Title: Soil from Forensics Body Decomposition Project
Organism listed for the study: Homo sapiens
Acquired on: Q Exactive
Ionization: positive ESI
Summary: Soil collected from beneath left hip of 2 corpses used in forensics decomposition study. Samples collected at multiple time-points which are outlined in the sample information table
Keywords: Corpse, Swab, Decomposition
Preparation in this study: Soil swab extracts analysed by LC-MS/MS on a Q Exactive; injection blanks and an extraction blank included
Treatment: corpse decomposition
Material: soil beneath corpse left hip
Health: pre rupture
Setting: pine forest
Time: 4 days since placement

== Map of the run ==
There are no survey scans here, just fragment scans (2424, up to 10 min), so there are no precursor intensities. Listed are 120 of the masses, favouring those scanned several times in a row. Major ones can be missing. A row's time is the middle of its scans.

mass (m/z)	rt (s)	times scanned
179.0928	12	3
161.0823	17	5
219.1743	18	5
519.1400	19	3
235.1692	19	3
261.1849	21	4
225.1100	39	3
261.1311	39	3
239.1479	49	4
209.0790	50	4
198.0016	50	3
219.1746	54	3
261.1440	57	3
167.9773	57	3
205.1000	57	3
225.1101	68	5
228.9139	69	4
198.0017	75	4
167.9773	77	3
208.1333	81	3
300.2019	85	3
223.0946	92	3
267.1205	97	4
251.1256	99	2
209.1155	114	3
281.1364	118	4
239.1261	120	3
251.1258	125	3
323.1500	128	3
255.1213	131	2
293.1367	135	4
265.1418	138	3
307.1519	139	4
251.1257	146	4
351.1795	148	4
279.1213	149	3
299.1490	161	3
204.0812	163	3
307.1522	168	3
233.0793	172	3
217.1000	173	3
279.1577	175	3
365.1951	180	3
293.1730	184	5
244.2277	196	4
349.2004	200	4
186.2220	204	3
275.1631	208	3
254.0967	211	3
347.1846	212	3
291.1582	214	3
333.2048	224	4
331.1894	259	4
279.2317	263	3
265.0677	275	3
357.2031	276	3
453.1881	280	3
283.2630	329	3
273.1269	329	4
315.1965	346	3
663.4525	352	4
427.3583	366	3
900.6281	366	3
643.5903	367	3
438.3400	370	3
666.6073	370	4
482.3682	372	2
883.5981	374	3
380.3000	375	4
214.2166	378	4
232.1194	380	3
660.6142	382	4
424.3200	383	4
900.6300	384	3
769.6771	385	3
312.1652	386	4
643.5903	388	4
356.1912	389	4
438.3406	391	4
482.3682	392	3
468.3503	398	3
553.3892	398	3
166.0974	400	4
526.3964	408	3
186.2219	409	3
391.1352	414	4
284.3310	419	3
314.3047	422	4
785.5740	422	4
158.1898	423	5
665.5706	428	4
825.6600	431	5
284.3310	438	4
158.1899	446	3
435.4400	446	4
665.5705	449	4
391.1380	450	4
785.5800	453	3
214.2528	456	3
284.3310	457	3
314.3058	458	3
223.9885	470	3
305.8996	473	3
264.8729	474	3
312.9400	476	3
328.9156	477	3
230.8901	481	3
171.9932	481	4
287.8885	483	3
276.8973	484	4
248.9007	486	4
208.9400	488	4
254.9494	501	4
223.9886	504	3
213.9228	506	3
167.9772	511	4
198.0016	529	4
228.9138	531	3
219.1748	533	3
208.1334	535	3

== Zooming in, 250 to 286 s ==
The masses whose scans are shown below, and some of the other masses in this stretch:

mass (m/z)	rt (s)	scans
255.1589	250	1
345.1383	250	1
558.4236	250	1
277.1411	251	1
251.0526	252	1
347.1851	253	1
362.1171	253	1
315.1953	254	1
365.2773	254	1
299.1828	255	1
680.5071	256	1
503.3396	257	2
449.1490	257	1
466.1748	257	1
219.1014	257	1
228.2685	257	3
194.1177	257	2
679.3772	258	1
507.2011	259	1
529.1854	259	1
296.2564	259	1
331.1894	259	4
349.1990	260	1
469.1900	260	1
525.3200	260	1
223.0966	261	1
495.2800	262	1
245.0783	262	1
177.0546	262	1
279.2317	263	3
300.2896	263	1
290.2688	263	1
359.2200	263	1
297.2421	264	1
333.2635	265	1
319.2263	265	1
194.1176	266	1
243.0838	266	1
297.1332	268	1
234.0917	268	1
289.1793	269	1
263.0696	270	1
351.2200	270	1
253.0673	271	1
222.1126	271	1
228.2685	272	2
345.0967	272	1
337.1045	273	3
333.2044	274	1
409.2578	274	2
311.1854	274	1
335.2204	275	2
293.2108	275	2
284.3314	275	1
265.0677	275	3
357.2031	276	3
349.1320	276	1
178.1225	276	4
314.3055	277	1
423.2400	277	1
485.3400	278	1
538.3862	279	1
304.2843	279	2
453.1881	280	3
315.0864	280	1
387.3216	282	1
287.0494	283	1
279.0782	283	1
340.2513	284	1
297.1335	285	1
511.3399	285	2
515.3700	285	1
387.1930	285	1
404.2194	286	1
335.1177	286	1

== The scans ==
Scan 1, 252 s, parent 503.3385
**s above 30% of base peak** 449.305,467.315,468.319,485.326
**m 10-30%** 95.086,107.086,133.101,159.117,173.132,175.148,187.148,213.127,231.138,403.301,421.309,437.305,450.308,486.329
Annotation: Composition C30H47O6+; not identified further.
Fragment ions:
- 95.086 C7H11+
- 107.086 C8H11+
- 133.101 C10H13+
- 159.117 C12H15+
- 173.132 C13H17+
- 175.148 C13H19+
- 187.148 C14H19+
- 213.127 C15H17O+
- 231.138 C15H19O2+
- 403.301 C29H39O+
- 421.309 C29H41O2+
- 437.305 C29H41O3+
- 449.305 C30H41O3+ (3 H2O lost)
- 467.315 C30H43O4+ (2 H2O lost)
- 485.326 C30H45O5+ (H2O lost)

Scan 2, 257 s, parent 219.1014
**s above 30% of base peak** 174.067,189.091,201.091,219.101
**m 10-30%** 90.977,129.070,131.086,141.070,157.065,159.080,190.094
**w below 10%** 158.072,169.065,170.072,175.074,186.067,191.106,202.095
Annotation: Composition C13H15O3+; not identified further.
Fragment ions:
- 129.070 C10H9+ (C3H6O3 lost)
- 131.086 C10H11+ (C3H4O3 lost)
- 141.070 C11H9+ (C2H6O3 lost)
- 157.065 C11H9O+ (C2H6O2 lost)
- 159.080 C11H11O+ (C2H4O2 lost)
- 169.065 C12H9O+
- 174.067 C11H10O2+•
- 175.074 C11H11O2+ (C2H4O lost)
- 186.067 C12H10O2+•
- 189.091 C12H13O2+ (CH2O lost)
- 191.106 C12H15O2+ (CO lost)
- 201.091 C13H13O2+ (H2O lost)
- 219.101 C13H15O3+ precursor

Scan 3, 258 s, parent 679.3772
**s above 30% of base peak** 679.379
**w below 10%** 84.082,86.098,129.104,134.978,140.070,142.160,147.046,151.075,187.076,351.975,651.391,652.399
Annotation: Small ions: 142.160 C9H20N+, 129.104 C6H13N2O+, 86.098 C5H12N+, 84.082 C5H10N+. Often a marker: 86.098 (leucine or isoleucine immonium), 84.082 (lysine or pipecolate immonium); isomers are possible.

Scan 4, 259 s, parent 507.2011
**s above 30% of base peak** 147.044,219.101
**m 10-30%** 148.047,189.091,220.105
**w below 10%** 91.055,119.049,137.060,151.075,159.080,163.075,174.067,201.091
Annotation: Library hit: Lariciresinol p-coumarate; C29H30O8; [M+H]+; COc1cc(CC2COC(c3ccc(O)c(OC)c3)C2COC(=O)C=Cc2ccc(O)cc2)ccc1O. Belongs to Lignans, neolignans and related compounds / Furanoid lignans.
Fragment ions:
- 91.055 C7H7+ benzyl/tropylium
- 119.049 C8H7O+
- 137.060 C8H9O2+
- 147.044 C9H7O2+ coumaroyl acylium
- 151.075 C9H11O2+
- 159.080 C11H11O+
- 163.075 C10H11O2+
- 189.091 C12H13O2+
- 201.091 C13H13O2+
- 219.101 C13H15O3+

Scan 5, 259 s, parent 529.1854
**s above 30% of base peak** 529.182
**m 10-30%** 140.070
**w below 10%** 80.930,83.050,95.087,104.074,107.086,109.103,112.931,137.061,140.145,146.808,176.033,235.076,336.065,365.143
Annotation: Appears at about the same time as scan 4, and the two masses fit one molecule, C29H30O8, as [M+H]+ there and [M+Na]+ here. The ion is then C29H30NaO8+.

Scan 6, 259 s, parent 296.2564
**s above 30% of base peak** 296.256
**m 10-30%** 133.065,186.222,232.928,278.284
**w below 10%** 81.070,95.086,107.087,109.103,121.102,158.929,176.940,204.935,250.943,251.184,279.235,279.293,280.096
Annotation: Small ions: 95.086 C7H11+, 81.070 C6H9+.

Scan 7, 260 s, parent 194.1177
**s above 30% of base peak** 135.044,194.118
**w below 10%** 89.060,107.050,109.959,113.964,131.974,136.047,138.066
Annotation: Composition C11H16NO2+; not identified further.
Fragment ions:
- 107.050 C7H7O+ (C4H9NO lost)
- 135.044 C8H7O2+ (C3H9N lost)
- 194.118 C11H16NO2+ precursor

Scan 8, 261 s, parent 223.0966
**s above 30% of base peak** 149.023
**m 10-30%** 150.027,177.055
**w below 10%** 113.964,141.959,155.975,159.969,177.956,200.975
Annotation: [M+H]+ of C12H14O4, probably Diethyl phthalate, CCOC(=O)c1ccccc1C(=O)OCC. Class: Benzene and substituted derivatives. A better scan would help confirm this.
Fragment ions:
- 149.023 C8H5O3+ (C4H10O lost)
- 177.055 C10H9O3+ (C2H6O lost)
Chance of each structure for C12H14O4 [M+H]+:
- Diethyl phthalate, CCOC(=O)c1ccccc1C(=O)OCC: 0.89
- something else: 0.11

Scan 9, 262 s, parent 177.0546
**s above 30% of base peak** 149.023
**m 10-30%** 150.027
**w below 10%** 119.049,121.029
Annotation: Composition C10H9O3+; not identified further.
Fragment ions:
- 119.049 C8H7O+ (C2H2O2 lost)
- 149.023 C8H5O3+ (C2H4 lost)

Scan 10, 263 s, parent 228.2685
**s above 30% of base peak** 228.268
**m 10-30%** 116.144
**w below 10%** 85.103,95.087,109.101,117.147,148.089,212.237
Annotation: Composition C15H34N+; not identified further. Class: Organonitrogen compounds.
Fragment ions:
- 116.144 C7H18N+ (C8H16 lost)
- 212.237 C14H30N+ (CH4 lost)
- 228.268 C15H34N+ precursor

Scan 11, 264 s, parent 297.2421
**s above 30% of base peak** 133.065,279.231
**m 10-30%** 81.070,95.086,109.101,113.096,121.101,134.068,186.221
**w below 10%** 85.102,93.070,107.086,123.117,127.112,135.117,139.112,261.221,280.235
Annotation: Composition C18H33O3+; not identified further.
Fragment ions:
- 81.070 C6H9+
- 85.102 C6H13+
- 93.070 C7H9+
- 95.086 C7H11+
- 107.086 C8H11+ (C10H22O3 lost)
- 109.101 C8H13+ (C10H20O3 lost)
- 113.096 C7H13O+ (C11H20O2 lost)
- 121.101 C9H13+ (C9H20O3 lost)
- 123.117 C9H15+ (C9H18O3 lost)
- 127.112 C8H15O+ (C10H18O2 lost)
- 133.065 C9H9O+
- 135.117 C10H15+ (C8H18O3 lost)
- 139.112 C9H15O+ (C9H18O2 lost)
- 261.221 C18H29O+ (2 H2O lost)
- 279.231 C18H31O2+ (H2O lost)

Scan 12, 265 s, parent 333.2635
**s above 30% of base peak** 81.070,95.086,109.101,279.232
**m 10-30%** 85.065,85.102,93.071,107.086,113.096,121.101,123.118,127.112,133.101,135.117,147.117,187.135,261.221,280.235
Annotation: Likely formula C18H36O5 ([M+H]+, ion C18H37O5+). Class: Fatty Acyls.
Fragment ions:
- 81.070 C6H9+
- 85.065 C5H9O+
- 85.102 C6H13+
- 95.086 C7H11+
- 107.086 C8H11+
- 109.101 C8H13+
- 113.096 C7H13O+
- 121.101 C9H13+
- 127.112 C8H15O+
- 133.101 C10H13+
- 135.117 C10H15+
- 147.117 C11H15+
- 261.221 C18H29O+
- 279.232 C18H31O2+ (3 H2O lost)
Chance of each structure for C18H36O5 [M+H]+:
- 9,11,12-trihydroxyoctadecanoic acid, CCCCCCC(O)C(O)CC(O)CCCCCCCC(=O)O: 0.09
- 10,11,12-trihydroxyoctadecanoic acid, CCCCCCC(O)C(O)C(O)CCCCCCCCC(=O)O: 0.06
- 9,10,12-trihydroxyoctadecanoic acid, CCCCCCC(O)CC(O)C(O)CCCCCCCC(=O)O: 0.05
- something else: 0.80

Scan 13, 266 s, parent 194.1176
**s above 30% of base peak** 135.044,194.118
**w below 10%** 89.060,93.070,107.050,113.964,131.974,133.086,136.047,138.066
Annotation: Composition C11H16NO2+; not identified further.
Fragment ions:
- 107.050 C7H7O+ (C4H9NO lost)
- 135.044 C8H7O2+ (C3H9N lost)
- 194.118 C11H16NO2+ precursor

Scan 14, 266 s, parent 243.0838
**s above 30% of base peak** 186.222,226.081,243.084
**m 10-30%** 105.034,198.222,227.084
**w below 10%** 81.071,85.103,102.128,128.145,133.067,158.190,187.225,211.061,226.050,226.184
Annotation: Unknown.

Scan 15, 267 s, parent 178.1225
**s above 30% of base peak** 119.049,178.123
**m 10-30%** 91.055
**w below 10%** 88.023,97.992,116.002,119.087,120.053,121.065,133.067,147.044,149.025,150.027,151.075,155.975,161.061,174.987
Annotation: Composition C11H16NO+; not identified further.
Fragment ions:
- 91.055 C7H7+ (C4H9NO lost)
- 119.049 C8H7O+ (C3H9N lost)
- 121.065 C8H9O+ (C3H7N lost)
- 178.123 C11H16NO+ precursor

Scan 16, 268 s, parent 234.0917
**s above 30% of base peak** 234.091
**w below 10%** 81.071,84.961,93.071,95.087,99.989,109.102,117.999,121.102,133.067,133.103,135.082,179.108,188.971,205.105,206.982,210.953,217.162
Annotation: Small ions: 121.102 C9H13+, 109.102 C8H13+, 95.087 C7H11+, 93.071 C7H9+, 81.071 C6H9+.

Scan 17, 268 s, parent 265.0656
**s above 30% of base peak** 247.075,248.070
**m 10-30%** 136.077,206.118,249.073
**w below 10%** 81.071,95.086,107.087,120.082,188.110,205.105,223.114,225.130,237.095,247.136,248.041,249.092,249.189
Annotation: Ion formula probably C15H14NaOS+. Another ion of the same compound would help confirm this. Some main peaks are unassigned, so the spectrum may be mixed.

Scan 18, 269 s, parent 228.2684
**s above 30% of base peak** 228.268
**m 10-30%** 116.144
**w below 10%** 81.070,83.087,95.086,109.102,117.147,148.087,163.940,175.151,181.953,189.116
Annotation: Composition C15H34N+; not identified further.
Fragment ions:
- 116.144 C7H18N+ (C8H16 lost)
- 228.268 C15H34N+ precursor

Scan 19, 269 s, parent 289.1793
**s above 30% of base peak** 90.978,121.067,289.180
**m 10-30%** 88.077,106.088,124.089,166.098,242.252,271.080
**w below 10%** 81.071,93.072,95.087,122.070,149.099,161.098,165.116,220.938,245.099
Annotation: Unassigned.

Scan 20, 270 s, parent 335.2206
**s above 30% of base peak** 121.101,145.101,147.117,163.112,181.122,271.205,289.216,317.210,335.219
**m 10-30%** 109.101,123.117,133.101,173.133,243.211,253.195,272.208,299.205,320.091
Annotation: [M+H]+ of C20H30O4; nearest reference C1(C)(C=C)CC(O)C2(CCC3C(C)(C(=O)O)CCCC3(C)C2=O)C1, or a close isomer.
Fragment ions:
- 109.101 C8H13+
- 121.101 C9H13+
- 123.117 C9H15+
- 133.101 C10H13+
- 145.101 C11H13+ (C9H18O4 lost)
- 147.117 C11H15+ (C9H16O4 lost)
- 163.112 C11H15O+ (C9H16O3 lost)
- 173.133 C13H17+ (C7H14O4 lost)
- 243.211 C18H27+ (C2H4O4 lost)
- 253.195 C19H25+
- 271.205 C19H27O+ (CH2O2 + H2O lost)
- 289.216 C19H29O2+ (CH2O2 lost)
- 317.210 C20H29O3+ (H2O lost)
- 335.219 C20H31O4+ precursor

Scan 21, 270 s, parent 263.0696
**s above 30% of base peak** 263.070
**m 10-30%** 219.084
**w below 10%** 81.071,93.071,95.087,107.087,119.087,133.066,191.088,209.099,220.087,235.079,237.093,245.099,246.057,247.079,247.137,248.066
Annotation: Small ions: 119.087 C9H11+, 107.087 C8H11+, 95.087 C7H11+, 93.071 C7H9+, 81.071 C6H9+.

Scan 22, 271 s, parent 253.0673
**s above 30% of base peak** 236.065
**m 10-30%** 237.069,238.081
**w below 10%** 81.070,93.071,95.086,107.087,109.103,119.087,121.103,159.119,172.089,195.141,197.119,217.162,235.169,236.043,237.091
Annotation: Small ions: 95.086 C7H11+, 81.070 C6H9+. Candidate ion formulas, none certain: C16H13OS+ 0.08.

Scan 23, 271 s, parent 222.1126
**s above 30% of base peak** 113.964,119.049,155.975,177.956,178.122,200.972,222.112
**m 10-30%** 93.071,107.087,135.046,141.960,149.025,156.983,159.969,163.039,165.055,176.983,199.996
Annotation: Composition C12H16NO3+; not identified further. Some main peaks are unassigned, so the spectrum may be mixed.

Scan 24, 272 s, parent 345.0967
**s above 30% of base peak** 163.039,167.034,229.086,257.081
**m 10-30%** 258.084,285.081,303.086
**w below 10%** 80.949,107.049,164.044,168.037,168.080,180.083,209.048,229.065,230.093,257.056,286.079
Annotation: Tentatively COc1cc(O)c2c(c1)OC(c1ccc(O)cc1)C(OC(C)=O)C2=O (C18H16O7, [M+H]+).
Fragment ions:
- 107.049 C7H7O+
- 163.039 C9H7O3+ (C9H10O4 lost)
- 167.034 C8H7O4+ (C10H10O3 lost)
- 229.086 C14H13O3+ (C4H4O4 lost)
- 257.081 C15H13O4+ (C3H4O3 lost)
- 303.086 C16H15O6+ (C2H2O lost)
Chance of each structure for C18H16O7 [M+H]+:
- COc1cc(O)c2c(c1)OC(c1ccc(O)cc1)C(OC(C)=O)C2=O: 0.53
- something else: 0.47

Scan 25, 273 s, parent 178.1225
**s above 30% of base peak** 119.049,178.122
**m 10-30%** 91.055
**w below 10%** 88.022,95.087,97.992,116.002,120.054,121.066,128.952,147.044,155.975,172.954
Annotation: Composition C11H16NO+; not identified further.
Fragment ions:
- 91.055 C7H7+ (C4H9NO lost)
- 119.049 C8H7O+ (C3H9N lost)
- 178.122 C11H16NO+ precursor

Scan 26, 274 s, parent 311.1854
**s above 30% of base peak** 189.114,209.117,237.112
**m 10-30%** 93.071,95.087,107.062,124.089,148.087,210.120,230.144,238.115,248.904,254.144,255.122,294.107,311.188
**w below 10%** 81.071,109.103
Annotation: Ion formula probably C17H27O5+.
Fragment ions:
- 81.071 C6H9+
- 109.103 C8H13+
- 189.114 C9H17O4+ (C8H10O lost)
- 209.117 C12H17O3+ (C5H10O2 lost)
- 237.112 C13H17O4+ (C4H10O lost)
- 255.122 C13H19O5+ (C4H8 lost)
- 311.188 C17H27O5+ precursor

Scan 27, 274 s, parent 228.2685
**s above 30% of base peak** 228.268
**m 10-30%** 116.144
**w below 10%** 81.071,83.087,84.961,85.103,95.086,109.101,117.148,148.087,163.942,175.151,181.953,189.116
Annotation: Composition C15H34N+; not identified further. Class: Organonitrogen compounds.
Fragment ions:
- 116.144 C7H18N+ (C8H16 lost)
- 228.268 C15H34N+ precursor

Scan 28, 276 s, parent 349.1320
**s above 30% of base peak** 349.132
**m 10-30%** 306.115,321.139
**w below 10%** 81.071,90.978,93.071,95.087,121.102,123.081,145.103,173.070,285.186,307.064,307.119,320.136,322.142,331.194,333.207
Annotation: Losses from the precursor: CO to 321.139. Small ions: 123.081 C8H11O+, 121.102 C9H13+, 95.087 C7H11+, 93.071 C7H9+, 81.071 C6H9+.

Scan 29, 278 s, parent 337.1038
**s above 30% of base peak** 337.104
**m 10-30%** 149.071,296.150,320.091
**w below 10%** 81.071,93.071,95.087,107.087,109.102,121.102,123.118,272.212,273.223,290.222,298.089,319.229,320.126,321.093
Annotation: Ion formula probably C18H18NaO5+. A better scan would help confirm this.

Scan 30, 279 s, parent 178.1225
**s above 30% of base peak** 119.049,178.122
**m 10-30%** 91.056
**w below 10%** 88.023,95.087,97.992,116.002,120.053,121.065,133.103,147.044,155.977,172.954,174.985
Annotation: Composition C11H16NO+; not identified further.
Fragment ions:
- 91.056 C7H7+ (C4H9NO lost)
- 119.049 C8H7O+ (C3H9N lost)
- 121.065 C8H9O+ (C3H7N lost)
- 178.122 C11H16NO+ precursor

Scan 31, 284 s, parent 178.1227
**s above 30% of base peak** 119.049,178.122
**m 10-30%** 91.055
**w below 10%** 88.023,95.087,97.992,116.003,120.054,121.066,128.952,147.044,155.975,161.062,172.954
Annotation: Composition C11H16NO+; not identified further.
Fragment ions:
- 91.055 C7H7+ (C4H9NO lost)
- 119.049 C8H7O+ (C3H9N lost)
- 178.122 C11H16NO+ precursor

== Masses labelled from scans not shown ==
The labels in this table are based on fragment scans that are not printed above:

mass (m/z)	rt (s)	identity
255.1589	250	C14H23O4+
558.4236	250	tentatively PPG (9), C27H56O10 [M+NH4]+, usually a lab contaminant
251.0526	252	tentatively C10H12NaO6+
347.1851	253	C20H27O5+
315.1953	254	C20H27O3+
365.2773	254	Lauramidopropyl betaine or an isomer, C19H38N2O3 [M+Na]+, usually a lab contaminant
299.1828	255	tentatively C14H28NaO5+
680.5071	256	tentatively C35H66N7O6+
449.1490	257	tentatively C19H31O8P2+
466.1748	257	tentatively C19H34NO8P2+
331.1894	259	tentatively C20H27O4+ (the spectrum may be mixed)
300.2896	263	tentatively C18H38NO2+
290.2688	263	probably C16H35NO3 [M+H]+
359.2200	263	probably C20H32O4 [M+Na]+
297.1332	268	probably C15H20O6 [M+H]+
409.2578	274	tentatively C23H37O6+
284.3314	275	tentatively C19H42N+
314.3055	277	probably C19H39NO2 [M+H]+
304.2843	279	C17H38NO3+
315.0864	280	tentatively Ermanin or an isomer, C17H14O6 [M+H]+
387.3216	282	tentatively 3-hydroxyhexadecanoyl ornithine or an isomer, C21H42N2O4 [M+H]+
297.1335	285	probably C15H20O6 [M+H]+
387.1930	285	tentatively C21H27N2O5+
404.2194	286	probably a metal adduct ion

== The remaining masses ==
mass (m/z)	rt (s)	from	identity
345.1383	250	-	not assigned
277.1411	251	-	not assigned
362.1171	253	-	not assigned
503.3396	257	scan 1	C30H47O6+
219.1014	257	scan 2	C13H15O3+
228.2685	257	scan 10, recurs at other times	C15H34N+ (perhaps background, or a peak's tail)
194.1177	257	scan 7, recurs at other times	C11H16NO2+ (perhaps background, or a peak's tail)
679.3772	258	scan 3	not assigned
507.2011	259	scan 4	putatively Lariciresinol p-coumarate, C29H30O8 [M+H]+
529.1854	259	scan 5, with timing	probably [M+Na]+ of the molecule that gives 507.2011 (putatively Lariciresinol p-coumarate)
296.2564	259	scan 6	not assigned
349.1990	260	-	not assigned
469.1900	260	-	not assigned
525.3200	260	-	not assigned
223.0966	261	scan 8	likely Diethyl phthalate, C12H14O4 [M+H]+, usually a lab contaminant
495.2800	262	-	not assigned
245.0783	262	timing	probably [M+Na]+ of the molecule that gives 223.0966 (likely Diethyl phthalate), usually a lab contaminant
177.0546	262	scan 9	C10H9O3+
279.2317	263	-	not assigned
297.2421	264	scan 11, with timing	probably [M+H-2H2O]+ of the molecule that gives 333.2635 (C18H36O5)
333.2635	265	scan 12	probably C18H36O5 [M+H]+
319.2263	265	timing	probably [M+H-H2O]+ of the molecule that gives 359.2200 (C20H32O4)
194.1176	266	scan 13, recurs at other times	C11H16NO2+ (perhaps background, or a peak's tail)
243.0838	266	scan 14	not assigned
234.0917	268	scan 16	not assigned
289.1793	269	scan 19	not assigned
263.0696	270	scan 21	not assigned
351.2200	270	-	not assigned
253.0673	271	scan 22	not assigned
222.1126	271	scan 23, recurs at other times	probably C12H16NO3+ (the spectrum may be mixed) (perhaps background, or a peak's tail)
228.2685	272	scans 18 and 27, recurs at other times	C15H34N+ (perhaps background, or a peak's tail)
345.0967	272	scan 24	tentatively COc1cc(O)c2c(c1)OC(c1ccc(O)cc1)C(OC(C)=O)C2=O, C18H16O7 [M+H]+
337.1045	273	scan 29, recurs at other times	tentatively C18H18NaO5+ (perhaps background, or a peak's tail)
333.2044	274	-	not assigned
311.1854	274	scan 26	tentatively C17H27O5+
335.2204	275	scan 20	tentatively C=CC1(C)CC(O)C2(CCC3C(C)(C(=O)O)CCCC3(C)C2=O)C1 or an isomer, C20H30O4 [M+H]+
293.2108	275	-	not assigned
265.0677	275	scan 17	tentatively C15H14NaOS+ (the spectrum may be mixed)
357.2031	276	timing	probably [M+Na]+ of the molecule that gives 335.2204 (C20H30O4)
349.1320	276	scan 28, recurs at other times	not assigned (perhaps background, or a peak's tail)
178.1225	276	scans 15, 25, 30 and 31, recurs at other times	C11H16NO+ (perhaps background, or a peak's tail)
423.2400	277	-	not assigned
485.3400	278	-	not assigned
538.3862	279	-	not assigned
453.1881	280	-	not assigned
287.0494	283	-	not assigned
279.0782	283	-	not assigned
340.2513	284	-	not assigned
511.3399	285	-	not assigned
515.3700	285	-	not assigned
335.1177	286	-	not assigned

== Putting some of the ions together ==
- At 259 s, 2 masses probably come from one molecule, putatively Lariciresinol p-coumarate (C29H30O8): 507.2011 [M+H]+ and 529.1854 [M+Na]+.
- At 261 s, 2 masses probably come from one molecule, likely Diethyl phthalate (C12H14O4), usually a lab contaminant: 223.0966 [M+H]+ and 245.0783 [M+Na]+.
- At 263 s, 2 masses probably come from one molecule, C20H32O4: 359.2200 [M+Na]+ and 319.2263 [M+H-H2O]+.
- At 265 s, 2 masses probably come from one molecule, C18H36O5: 333.2635 [M+H]+ and 297.2421 [M+H-2H2O]+.
- At 275 s, 2 masses probably come from one molecule, tentatively C=CC1(C)CC(O)C2(CCC3C(C)(C(=O)O)CCCC3(C)C2=O)C1 or an isomer (C20H30O4): 335.2204 [M+H]+ and 357.2031 [M+Na]+.